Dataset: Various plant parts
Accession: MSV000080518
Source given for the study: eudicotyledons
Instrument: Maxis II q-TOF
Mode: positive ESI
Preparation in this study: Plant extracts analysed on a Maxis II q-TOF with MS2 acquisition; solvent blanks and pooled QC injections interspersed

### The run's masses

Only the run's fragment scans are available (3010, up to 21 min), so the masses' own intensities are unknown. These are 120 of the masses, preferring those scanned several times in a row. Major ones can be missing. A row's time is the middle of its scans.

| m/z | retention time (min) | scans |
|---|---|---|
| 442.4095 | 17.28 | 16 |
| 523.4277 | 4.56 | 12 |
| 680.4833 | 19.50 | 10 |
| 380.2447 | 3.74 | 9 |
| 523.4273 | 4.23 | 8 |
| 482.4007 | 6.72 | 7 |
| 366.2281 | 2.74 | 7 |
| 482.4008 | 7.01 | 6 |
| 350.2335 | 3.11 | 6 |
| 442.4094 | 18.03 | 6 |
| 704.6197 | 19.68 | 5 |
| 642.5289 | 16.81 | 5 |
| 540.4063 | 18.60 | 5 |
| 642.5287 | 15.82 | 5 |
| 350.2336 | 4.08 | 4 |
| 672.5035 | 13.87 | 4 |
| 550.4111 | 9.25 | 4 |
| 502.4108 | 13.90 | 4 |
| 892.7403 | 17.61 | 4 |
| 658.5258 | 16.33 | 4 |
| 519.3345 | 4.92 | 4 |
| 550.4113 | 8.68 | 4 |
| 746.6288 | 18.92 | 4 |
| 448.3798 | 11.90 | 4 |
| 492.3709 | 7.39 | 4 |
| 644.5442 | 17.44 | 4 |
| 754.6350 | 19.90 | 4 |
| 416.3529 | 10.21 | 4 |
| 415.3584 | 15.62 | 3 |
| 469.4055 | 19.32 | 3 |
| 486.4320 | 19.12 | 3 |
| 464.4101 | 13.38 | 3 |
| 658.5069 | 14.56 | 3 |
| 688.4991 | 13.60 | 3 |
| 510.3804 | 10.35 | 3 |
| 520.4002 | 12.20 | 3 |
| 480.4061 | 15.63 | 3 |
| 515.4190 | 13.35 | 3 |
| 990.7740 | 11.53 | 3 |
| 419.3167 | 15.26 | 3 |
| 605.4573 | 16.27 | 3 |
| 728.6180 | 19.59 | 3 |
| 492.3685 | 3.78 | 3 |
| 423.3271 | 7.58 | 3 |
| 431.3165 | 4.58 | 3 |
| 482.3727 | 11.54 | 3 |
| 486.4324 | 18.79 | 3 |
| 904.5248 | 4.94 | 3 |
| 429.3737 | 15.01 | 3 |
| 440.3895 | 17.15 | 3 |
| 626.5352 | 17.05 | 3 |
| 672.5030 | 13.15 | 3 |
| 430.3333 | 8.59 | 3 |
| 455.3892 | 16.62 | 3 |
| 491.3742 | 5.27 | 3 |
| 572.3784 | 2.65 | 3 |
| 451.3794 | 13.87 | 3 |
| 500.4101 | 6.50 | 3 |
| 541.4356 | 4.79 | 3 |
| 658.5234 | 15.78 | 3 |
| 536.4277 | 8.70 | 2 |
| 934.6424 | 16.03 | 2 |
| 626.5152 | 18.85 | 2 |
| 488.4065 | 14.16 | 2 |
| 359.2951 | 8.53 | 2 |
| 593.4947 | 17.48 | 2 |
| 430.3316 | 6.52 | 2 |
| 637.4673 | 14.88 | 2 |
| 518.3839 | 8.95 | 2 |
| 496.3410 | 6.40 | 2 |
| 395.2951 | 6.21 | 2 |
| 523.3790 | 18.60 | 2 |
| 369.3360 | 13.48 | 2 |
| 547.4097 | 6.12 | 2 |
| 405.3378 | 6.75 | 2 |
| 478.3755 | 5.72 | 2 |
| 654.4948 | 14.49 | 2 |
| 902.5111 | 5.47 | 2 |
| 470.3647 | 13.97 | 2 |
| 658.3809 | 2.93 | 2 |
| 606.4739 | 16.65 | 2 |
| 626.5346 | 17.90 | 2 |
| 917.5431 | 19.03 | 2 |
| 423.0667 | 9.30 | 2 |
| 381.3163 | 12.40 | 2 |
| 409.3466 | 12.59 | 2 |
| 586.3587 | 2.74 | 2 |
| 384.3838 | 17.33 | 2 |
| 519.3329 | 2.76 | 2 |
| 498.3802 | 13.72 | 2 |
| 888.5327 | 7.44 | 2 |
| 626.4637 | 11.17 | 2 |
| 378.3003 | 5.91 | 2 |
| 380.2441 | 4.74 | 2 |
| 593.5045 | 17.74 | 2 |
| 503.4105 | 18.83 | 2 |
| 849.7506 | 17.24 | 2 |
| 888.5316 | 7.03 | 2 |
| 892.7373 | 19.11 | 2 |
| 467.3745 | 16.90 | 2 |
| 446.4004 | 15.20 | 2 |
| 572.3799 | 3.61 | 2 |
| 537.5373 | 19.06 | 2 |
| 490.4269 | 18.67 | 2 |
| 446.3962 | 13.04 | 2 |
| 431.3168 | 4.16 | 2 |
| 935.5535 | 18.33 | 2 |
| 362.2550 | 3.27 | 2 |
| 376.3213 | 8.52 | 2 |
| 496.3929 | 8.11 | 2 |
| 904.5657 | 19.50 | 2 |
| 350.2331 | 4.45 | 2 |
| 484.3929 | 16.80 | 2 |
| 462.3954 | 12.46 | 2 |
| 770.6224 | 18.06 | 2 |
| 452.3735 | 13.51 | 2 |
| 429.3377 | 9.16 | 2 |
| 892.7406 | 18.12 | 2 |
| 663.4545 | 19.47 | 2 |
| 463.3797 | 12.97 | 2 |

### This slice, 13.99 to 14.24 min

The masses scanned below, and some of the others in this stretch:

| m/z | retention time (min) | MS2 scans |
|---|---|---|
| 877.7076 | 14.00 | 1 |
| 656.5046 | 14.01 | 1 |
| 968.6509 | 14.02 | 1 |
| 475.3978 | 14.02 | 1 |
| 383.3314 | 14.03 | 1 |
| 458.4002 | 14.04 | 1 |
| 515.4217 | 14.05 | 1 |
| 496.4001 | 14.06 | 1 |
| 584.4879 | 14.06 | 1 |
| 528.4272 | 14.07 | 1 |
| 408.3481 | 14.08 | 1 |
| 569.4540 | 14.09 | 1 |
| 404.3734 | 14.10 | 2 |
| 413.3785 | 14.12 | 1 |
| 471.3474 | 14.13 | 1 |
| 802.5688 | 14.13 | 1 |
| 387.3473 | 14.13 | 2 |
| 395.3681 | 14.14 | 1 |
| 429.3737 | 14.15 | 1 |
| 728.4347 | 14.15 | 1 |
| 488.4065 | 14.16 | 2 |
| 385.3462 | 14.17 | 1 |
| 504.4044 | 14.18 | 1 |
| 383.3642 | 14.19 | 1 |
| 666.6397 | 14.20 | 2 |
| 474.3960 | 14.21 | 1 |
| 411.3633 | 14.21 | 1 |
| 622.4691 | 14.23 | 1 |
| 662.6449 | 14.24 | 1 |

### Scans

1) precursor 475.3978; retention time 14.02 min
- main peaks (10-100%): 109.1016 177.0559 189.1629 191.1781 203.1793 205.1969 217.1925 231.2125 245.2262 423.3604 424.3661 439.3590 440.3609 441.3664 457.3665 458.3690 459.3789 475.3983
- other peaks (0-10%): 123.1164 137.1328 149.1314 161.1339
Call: Best ion formula, uncertain: C30H52NO3+. The selected precursor is its M+1 isotope peak.

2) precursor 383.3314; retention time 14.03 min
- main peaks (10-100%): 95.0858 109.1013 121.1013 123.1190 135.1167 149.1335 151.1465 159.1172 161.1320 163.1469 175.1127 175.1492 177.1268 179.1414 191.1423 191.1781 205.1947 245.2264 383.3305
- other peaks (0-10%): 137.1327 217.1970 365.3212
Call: Composition C27H43O+; not identified further.
Peaks:
  95.0858 C7H11+
  109.1013 C8H13+
  137.1327 C10H17+
  159.1172 C12H15+
  175.1127 C12H15O+
  177.1268 C12H17O+
  191.1423 C13H19O+
  205.1947 C15H25+
  245.2264 C18H29+
  365.3212 C27H41+ loss of H2O
  383.3305 C27H43O+ (precursor)

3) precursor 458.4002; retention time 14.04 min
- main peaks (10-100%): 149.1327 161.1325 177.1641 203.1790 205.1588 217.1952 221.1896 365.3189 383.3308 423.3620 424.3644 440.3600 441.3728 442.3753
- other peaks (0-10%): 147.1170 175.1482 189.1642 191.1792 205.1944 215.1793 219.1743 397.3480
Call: Composition C30H52NO2+; not identified further.
Peaks:
  177.1641 C13H21+
  189.1642 C14H21+
  191.1792 C14H23+
  203.1790 C15H23+
  205.1588 C14H21O+
  205.1944 C15H25+
  215.1793 C16H23+
  217.1952 C16H25+
  219.1743 C15H23O+
  221.1896 C15H25O+
  365.3189 C27H41+
  383.3308 C27H43O+ loss of C3H9NO
  397.3480 C28H45O+ loss of C2H7NO
  423.3620 C30H47O+ loss of H2O + NH3
  441.3728 C30H49O2+ loss of NH3

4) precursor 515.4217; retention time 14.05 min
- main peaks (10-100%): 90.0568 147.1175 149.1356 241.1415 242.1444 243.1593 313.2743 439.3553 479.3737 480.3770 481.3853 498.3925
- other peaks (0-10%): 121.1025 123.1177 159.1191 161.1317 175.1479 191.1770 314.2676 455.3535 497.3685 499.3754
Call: Best ion formula, uncertain: C32H55N2O3+.

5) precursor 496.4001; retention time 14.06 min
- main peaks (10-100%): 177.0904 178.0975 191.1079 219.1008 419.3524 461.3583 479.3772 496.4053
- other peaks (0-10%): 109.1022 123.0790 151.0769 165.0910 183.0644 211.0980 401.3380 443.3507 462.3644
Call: Best ion formula, uncertain: C29H54NO5+.
Peaks:
  165.0910 C10H13O2+
  177.0904 C11H13O2+
  183.0644 C9H11O4+
  219.1008 C13H15O3+
  419.3524 C27H47O3+ loss of C2H7NO2
  443.3507 C29H47O3+ loss of 2 H2O + NH3
  496.4053 C29H54NO5+ (precursor)

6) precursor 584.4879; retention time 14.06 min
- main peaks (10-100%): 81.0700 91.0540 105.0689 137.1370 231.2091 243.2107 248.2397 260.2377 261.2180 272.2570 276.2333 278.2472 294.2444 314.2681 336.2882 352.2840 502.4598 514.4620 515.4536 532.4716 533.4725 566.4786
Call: C34H66NO6+; most likely C34H65NO6 as [M+H]+. No structure assigned.
Peaks:
  81.0700 C6H9+
  91.0540 C7H7+
  243.2107 C18H27+
  260.2377 C18H30N+
  272.2570 C16H34NO2+
  276.2333 C18H30NO+
  278.2472 C18H32NO+
  314.2681 C18H36NO3+
  336.2882 C21H38NO2+
  352.2840 C21H38NO3+
  502.4598 C33H60NO2+
  566.4786 C34H64NO5+ loss of H2O

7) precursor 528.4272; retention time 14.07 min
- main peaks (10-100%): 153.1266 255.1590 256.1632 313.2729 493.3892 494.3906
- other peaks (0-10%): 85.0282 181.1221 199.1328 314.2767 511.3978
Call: Best ion formula, uncertain: C30H58NO6+.
Peaks:
  85.0282 C4H5O2+
  153.1266 C10H17O+
  181.1221 C11H17O2+
  199.1328 C11H19O3+
  255.1590 C14H23O4+
  313.2729 C19H37O3+
  493.3892 C30H53O5+ loss of H2O + NH3
  511.3978 C30H55O6+ loss of NH3

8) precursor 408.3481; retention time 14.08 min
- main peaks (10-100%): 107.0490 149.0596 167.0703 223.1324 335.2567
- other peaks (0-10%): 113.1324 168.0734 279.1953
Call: Likely Octyl-3,5-di-tert-butyl-4-hydroxyhydrocinnamate, CCCCCCCCOC(=O)CCc1cc(C(C)(C)C)c(O)c(C(C)(C)C)c1 or a close isomer (C25H42O3, [M+NH4]+).
Peaks:
  107.0490 C7H7O+
  113.1324 C8H17+
  149.0596 C9H9O2+
  167.0703 C9H11O3+
  223.1324 C13H19O3+
  279.1953 C17H27O3+
  335.2567 C21H35O3+ loss of C4H11N
Structure candidates for C25H42O3 [M+NH4]+, most likely first:
  Octyl-3,5-di-tert-butyl-4-hydroxyhydrocinnamate, CCCCCCCCOC(=O)CCc1cc(C(C)(C)C)c(O)c(C(C)(C)C)c1 21%
  2-ethylhexyl 3-(3,5-ditert-butyl-4-hydroxyphenyl)propanoate, CCCCC(CC)COC(=O)CCc1cc(C(C)(C)C)c(O)c(C(C)(C)C)c1 9%
  CC(C)CCCCCOC(=O)CCc1cc(C(C)(C)C)c(O)c(C(C)(C)C)c1 3%
  none of these 67%

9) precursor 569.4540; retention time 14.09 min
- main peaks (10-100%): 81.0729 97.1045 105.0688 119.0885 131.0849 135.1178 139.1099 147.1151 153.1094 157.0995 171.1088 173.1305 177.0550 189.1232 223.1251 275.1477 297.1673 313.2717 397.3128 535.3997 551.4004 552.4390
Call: Composition C32H61N2O6+; not identified further. This ion alone may not settle the call.

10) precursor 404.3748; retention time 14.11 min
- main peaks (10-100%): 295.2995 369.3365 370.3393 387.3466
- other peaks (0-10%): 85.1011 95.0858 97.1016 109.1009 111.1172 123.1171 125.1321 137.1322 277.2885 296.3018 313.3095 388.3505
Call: Tentatively the lipid MG 20:0 (C23H46O4, [M+NH4]+).
Peaks:
  85.1011 C6H13+
  95.0858 C7H11+
  97.1016 C7H13+
  109.1009 C8H13+
  111.1172 C8H15+
  125.1321 C9H17+
  137.1322 C10H17+
  277.2885 C20H37+
  295.2995 C20H39O+
  313.3095 C20H41O2+ loss of C3H9NO2
  369.3365 C23H45O3+ loss of H2O + NH3
  387.3466 C23H47O4+ loss of NH3

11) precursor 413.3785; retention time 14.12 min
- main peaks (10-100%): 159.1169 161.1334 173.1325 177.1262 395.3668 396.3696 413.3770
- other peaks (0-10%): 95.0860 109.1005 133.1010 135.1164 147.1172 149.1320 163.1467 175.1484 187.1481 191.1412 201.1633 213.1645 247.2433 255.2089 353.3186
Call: Composition C29H49O+; not identified further. Class: Steroids and steroid derivatives.
Peaks:
  95.0860 C7H11+
  109.1005 C8H13+
  159.1169 C12H15+
  173.1325 C13H17+
  187.1481 C14H19+
  201.1633 C15H21+
  213.1645 C16H21+
  247.2433 C18H31+
  353.3186 C26H41+ loss of C3H8O
  395.3668 C29H47+ loss of H2O
  413.3770 C29H49O+ (precursor)

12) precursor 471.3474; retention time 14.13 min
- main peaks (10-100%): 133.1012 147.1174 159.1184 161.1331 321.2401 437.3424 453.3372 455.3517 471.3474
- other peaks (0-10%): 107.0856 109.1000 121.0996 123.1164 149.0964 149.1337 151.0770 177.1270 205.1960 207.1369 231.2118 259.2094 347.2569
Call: Composition C30H47O4+; not identified further.
Peaks:
  107.0856 C8H11+
  149.0964 C10H13O+
  177.1270 C12H17O+
  205.1960 C15H25+
  207.1369 C13H19O2+
  231.2118 C17H27+
  347.2569 C22H35O3+
  453.3372 C30H45O3+ loss of H2O
  471.3474 C30H47O4+ (precursor)

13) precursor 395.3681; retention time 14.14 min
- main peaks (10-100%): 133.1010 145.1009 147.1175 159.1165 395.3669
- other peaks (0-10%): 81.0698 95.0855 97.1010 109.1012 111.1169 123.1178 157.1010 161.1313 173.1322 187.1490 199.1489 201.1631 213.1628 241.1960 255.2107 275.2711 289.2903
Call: Best ion formula, uncertain: C29H47+. Class: Steroids and steroid derivatives.
Peaks:
  81.0698 C6H9+
  95.0855 C7H11+
  97.1010 C7H13+
  109.1012 C8H13+
  111.1169 C8H15+
  145.1009 C11H13+
  157.1010 C12H13+
  159.1165 C12H15+
  173.1322 C13H17+
  187.1490 C14H19+
  199.1489 C15H19+
  201.1631 C15H21+
  213.1628 C16H21+
  241.1960 C18H25+
  255.2107 C19H27+
  289.2903 C21H37+
  395.3669 C29H47+ (precursor)
Structure candidates, most likely first:
  Ikshusterol, CCC(CCC(C)C1CCC2C3C(O)C=C4CC(O)CCC4(C)C3CCC12C)C(C)C as [M+H-2H2O]+ 19%
  Stigmast-4-ene-3,6-diol, CCC(CCC(C)C1CCC2C3CC(O)C4=CC(O)CCC4(C)C3CCC12C)C(C)C as [M+H-2H2O]+ 4%
  CCC(CCC(C)C1CCC2C3C=CC4=CC=CCC4(C)C3CCC12C)C(C)C as [M+H]+ 4%
  none of these 73%

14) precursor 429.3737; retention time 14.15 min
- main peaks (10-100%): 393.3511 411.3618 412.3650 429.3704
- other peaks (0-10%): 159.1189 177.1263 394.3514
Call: C29H49O2+; most likely C29H48O2 as [M+H]+. No structure assigned.
Peaks:
  393.3511 C29H45+ loss of 2 H2O
  411.3618 C29H47O+ loss of H2O
  429.3704 C29H49O2+ (precursor)
Structure candidates for C29H48O2 [M+H]+, most likely first:
  CCC(CCC(C)C1CCC2C3C(=O)C=C4CC(O)CCC4(C)C3CCC12C)C(C)C 10%
  CCC(CCC(C)C1CCC2C3C(C=O)=C4CC(O)CCC4(C)C3CCC12C)C(C)C 8%
  Stigmastane-3,6-dione, CCC(CCC(C)C1CCC2C3CC(=O)C4CC(=O)CCC4(C)C3CCC12C)C(C)C 4%
  none of these 78%

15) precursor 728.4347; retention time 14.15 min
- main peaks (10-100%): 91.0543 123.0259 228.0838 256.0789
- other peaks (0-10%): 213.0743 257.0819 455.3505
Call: Best ion formula, uncertain: C39H63NNaO10+.
Peaks:
  91.0543 C7H7+
  213.0743 C8H14NaO5+
  228.0838 C8H15NNaO5+
  256.0789 C9H15NNaO6+

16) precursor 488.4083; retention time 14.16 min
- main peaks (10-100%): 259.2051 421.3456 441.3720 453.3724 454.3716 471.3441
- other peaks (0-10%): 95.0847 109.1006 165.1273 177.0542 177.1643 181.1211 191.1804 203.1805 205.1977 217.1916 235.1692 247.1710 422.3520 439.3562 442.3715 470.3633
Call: C31H54NO3+; most likely C31H50O3 as [M+NH4]+. No structure assigned. A better scan would help confirm this.
Peaks:
  95.0847 C7H11+
  109.1006 C8H13+
  165.1273 C11H17O+
  177.0542 C10H9O3+
  177.1643 C13H21+
  191.1804 C14H23+
  203.1805 C15H23+
  235.1692 C15H23O2+
  259.2051 C18H27O+
  421.3456 C30H45O+
  439.3562 C30H47O2+
  441.3720 C30H49O2+ loss of CH5NO
  453.3724 C31H49O2+ loss of H2O + NH3

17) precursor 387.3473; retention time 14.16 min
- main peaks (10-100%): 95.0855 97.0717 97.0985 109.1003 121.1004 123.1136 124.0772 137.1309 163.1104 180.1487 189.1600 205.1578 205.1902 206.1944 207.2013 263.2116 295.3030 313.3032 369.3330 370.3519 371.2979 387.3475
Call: Appears at about the same time as scan 10, and together they fit one molecule, C23H46O4, as [M+NH4]+ there and [M+H]+ here. So this ion is probably C23H47O4+.

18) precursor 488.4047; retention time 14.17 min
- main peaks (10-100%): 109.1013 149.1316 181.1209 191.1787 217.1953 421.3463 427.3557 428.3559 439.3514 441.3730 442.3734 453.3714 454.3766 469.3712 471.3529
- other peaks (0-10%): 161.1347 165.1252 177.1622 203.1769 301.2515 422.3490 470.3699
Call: Small ions: 109.1013 C8H13+.

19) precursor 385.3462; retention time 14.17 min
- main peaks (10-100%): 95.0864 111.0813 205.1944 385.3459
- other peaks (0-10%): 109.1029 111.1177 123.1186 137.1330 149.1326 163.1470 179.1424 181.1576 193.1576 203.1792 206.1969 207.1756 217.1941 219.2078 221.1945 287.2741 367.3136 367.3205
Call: Best ion formula, uncertain: C27H45O+.
Peaks:
  95.0864 C7H11+
  111.0813 C7H11O+
  111.1177 C8H15+
  137.1330 C10H17+
  179.1424 C12H19O+
  193.1576 C13H21O+
  203.1792 C15H23+
  205.1944 C15H25+
  217.1941 C16H25+
  287.2741 C21H35+ loss of C6H10O
  385.3459 C27H45O+ (precursor)

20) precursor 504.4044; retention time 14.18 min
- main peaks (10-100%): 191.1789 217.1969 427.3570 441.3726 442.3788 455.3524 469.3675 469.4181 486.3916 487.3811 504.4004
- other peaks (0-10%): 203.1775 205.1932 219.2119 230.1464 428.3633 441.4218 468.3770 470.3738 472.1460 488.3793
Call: Composition C31H54NO4+; not identified further.
Peaks:
  191.1789 C14H23+
  219.2119 C16H27+
  427.3570 C29H47O2+ loss of C2H7NO2
  441.3726 C30H49O2+ loss of CH5NO2
  455.3524 C30H47O3+
  469.3675 C31H49O3+ loss of H2O + NH3
  486.3916 C31H52NO3+ loss of H2O
  504.4004 C31H54NO4+ (precursor)

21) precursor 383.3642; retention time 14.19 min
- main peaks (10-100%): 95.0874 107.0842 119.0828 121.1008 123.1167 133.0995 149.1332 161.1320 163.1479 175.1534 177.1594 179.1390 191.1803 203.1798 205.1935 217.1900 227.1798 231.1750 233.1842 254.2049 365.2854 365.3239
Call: Not annotated.

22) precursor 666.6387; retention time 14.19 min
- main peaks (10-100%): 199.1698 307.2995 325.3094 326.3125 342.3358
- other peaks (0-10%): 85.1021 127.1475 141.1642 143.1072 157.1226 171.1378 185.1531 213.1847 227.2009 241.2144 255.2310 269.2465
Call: Candidate ion formulas, none certain: C42H84NO4+ 0.79. Assuming C42H84NO4+: assigned product ions: 342.3358 C21H44NO2+, 325.3094 C21H41O2+, 307.2995 C21H39O+, 269.2465 C17H33O2+, 255.2310 C16H31O2+, 227.2009 C14H27O2+, 213.1847 C13H25O2+, 199.1698 C12H23O2+, 185.1531 C11H21O2+, 171.1378 C10H19O2+, 157.1226 C9H17O2+, 143.1072 C8H15O2+, 141.1642 C10H21+, 127.1475 C9H19+, 85.1021 C6H13+.

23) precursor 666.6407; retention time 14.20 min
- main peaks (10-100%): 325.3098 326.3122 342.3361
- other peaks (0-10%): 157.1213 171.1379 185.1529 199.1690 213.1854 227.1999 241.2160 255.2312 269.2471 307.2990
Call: Candidate ion formulas, none certain: C42H84NO4+ 0.80. Assuming C42H84NO4+: peaks explained: 342.3361 C21H44NO2+, 325.3098 C21H41O2+, 307.2990 C21H39O+, 269.2471 C17H33O2+, 255.2312 C16H31O2+, 241.2160 C15H29O2+, 227.1999 C14H27O2+, 213.1854 C13H25O2+, 199.1690 C12H23O2+, 185.1529 C11H21O2+, 171.1379 C10H19O2+, 157.1213 C9H17O2+.

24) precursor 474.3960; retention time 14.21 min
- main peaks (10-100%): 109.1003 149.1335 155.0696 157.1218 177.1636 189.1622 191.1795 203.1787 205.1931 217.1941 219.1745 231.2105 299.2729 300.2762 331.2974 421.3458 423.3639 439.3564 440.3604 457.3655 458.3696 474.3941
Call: C30H52NO3+; most likely C30H48O3 as [M+NH4]+. No structure assigned.
Peaks:
  109.1003 C8H13+
  155.0696 C8H11O3+
  157.1218 C9H17O2+
  177.1636 C13H21+
  191.1795 C14H23+
  203.1787 C15H23+
  217.1941 C16H25+
  219.1745 C15H23O+
  231.2105 C17H27+
  299.2729 C22H35+
  421.3458 C30H45O+ loss of 2 H2O + NH3
  439.3564 C30H47O2+ loss of H2O + NH3
  457.3655 C30H49O3+ loss of NH3
  474.3941 C30H52NO3+ (precursor)

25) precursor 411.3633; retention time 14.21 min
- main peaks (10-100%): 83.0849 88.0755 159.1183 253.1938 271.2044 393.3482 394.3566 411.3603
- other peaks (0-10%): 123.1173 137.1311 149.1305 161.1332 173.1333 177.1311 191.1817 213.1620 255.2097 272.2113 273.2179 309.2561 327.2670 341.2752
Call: Composition C29H47O+; not identified further. A better scan would help confirm this.

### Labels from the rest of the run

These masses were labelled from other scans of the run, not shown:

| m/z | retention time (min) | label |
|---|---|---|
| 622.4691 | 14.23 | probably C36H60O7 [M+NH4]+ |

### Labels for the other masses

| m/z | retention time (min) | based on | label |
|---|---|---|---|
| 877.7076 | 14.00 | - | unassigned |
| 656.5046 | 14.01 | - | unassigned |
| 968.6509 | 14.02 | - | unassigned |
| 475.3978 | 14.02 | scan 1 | perhaps an isotope peak of C30H52NO3+ |
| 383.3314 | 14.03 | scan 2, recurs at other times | C27H43O+ (perhaps background, or a peak's tail) |
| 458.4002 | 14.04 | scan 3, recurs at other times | C30H52NO2+ (perhaps background, or a peak's tail) |
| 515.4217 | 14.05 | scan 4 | tentatively C32H55N2O3+ |
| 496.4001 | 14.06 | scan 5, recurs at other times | tentatively C29H54NO5+ (perhaps background, or a peak's tail) |
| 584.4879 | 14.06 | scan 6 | probably C34H65NO6 [M+H]+ |
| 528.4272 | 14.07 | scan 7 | tentatively C30H58NO6+ |
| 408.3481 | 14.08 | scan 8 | likely Octyl-3,5-di-tert-butyl-4-hydroxyhydrocinnamate or an isomer, C25H42O3 [M+NH4]+, usually a lab contaminant |
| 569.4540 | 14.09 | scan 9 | probably C32H61N2O6+ |
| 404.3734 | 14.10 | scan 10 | tentatively MG 20:0, C23H46O4 [M+NH4]+ |
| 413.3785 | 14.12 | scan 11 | C29H49O+ |
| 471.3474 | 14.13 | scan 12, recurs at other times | C30H47O4+ (perhaps background, or a peak's tail) |
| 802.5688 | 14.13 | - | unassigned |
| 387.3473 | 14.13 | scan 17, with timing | probably [M+H]+ of the molecule that gives 404.3734 (tentatively MG 20:0) |
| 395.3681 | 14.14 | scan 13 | tentatively C29H47+ |
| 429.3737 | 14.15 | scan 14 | probably C29H48O2 [M+H]+ |
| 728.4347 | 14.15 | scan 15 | tentatively C39H63NNaO10+ |
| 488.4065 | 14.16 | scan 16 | probably C31H50O3 [M+NH4]+ |
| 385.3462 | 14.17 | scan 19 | tentatively C27H45O+ |
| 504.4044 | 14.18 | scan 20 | C31H54NO4+ |
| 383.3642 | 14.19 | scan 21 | unassigned |
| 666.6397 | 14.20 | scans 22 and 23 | unassigned |
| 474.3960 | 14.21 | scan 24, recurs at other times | probably C30H48O3 [M+NH4]+ (perhaps background, or a peak's tail) |
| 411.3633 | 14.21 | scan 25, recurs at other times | probably C29H47O+ (perhaps background, or a peak's tail) |
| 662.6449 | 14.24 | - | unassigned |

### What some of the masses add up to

- At 14.10 min, 2 masses probably come from one molecule, tentatively MG 20:0 (C23H46O4): 404.3734 [M+NH4]+ and 387.3473 [M+H]+.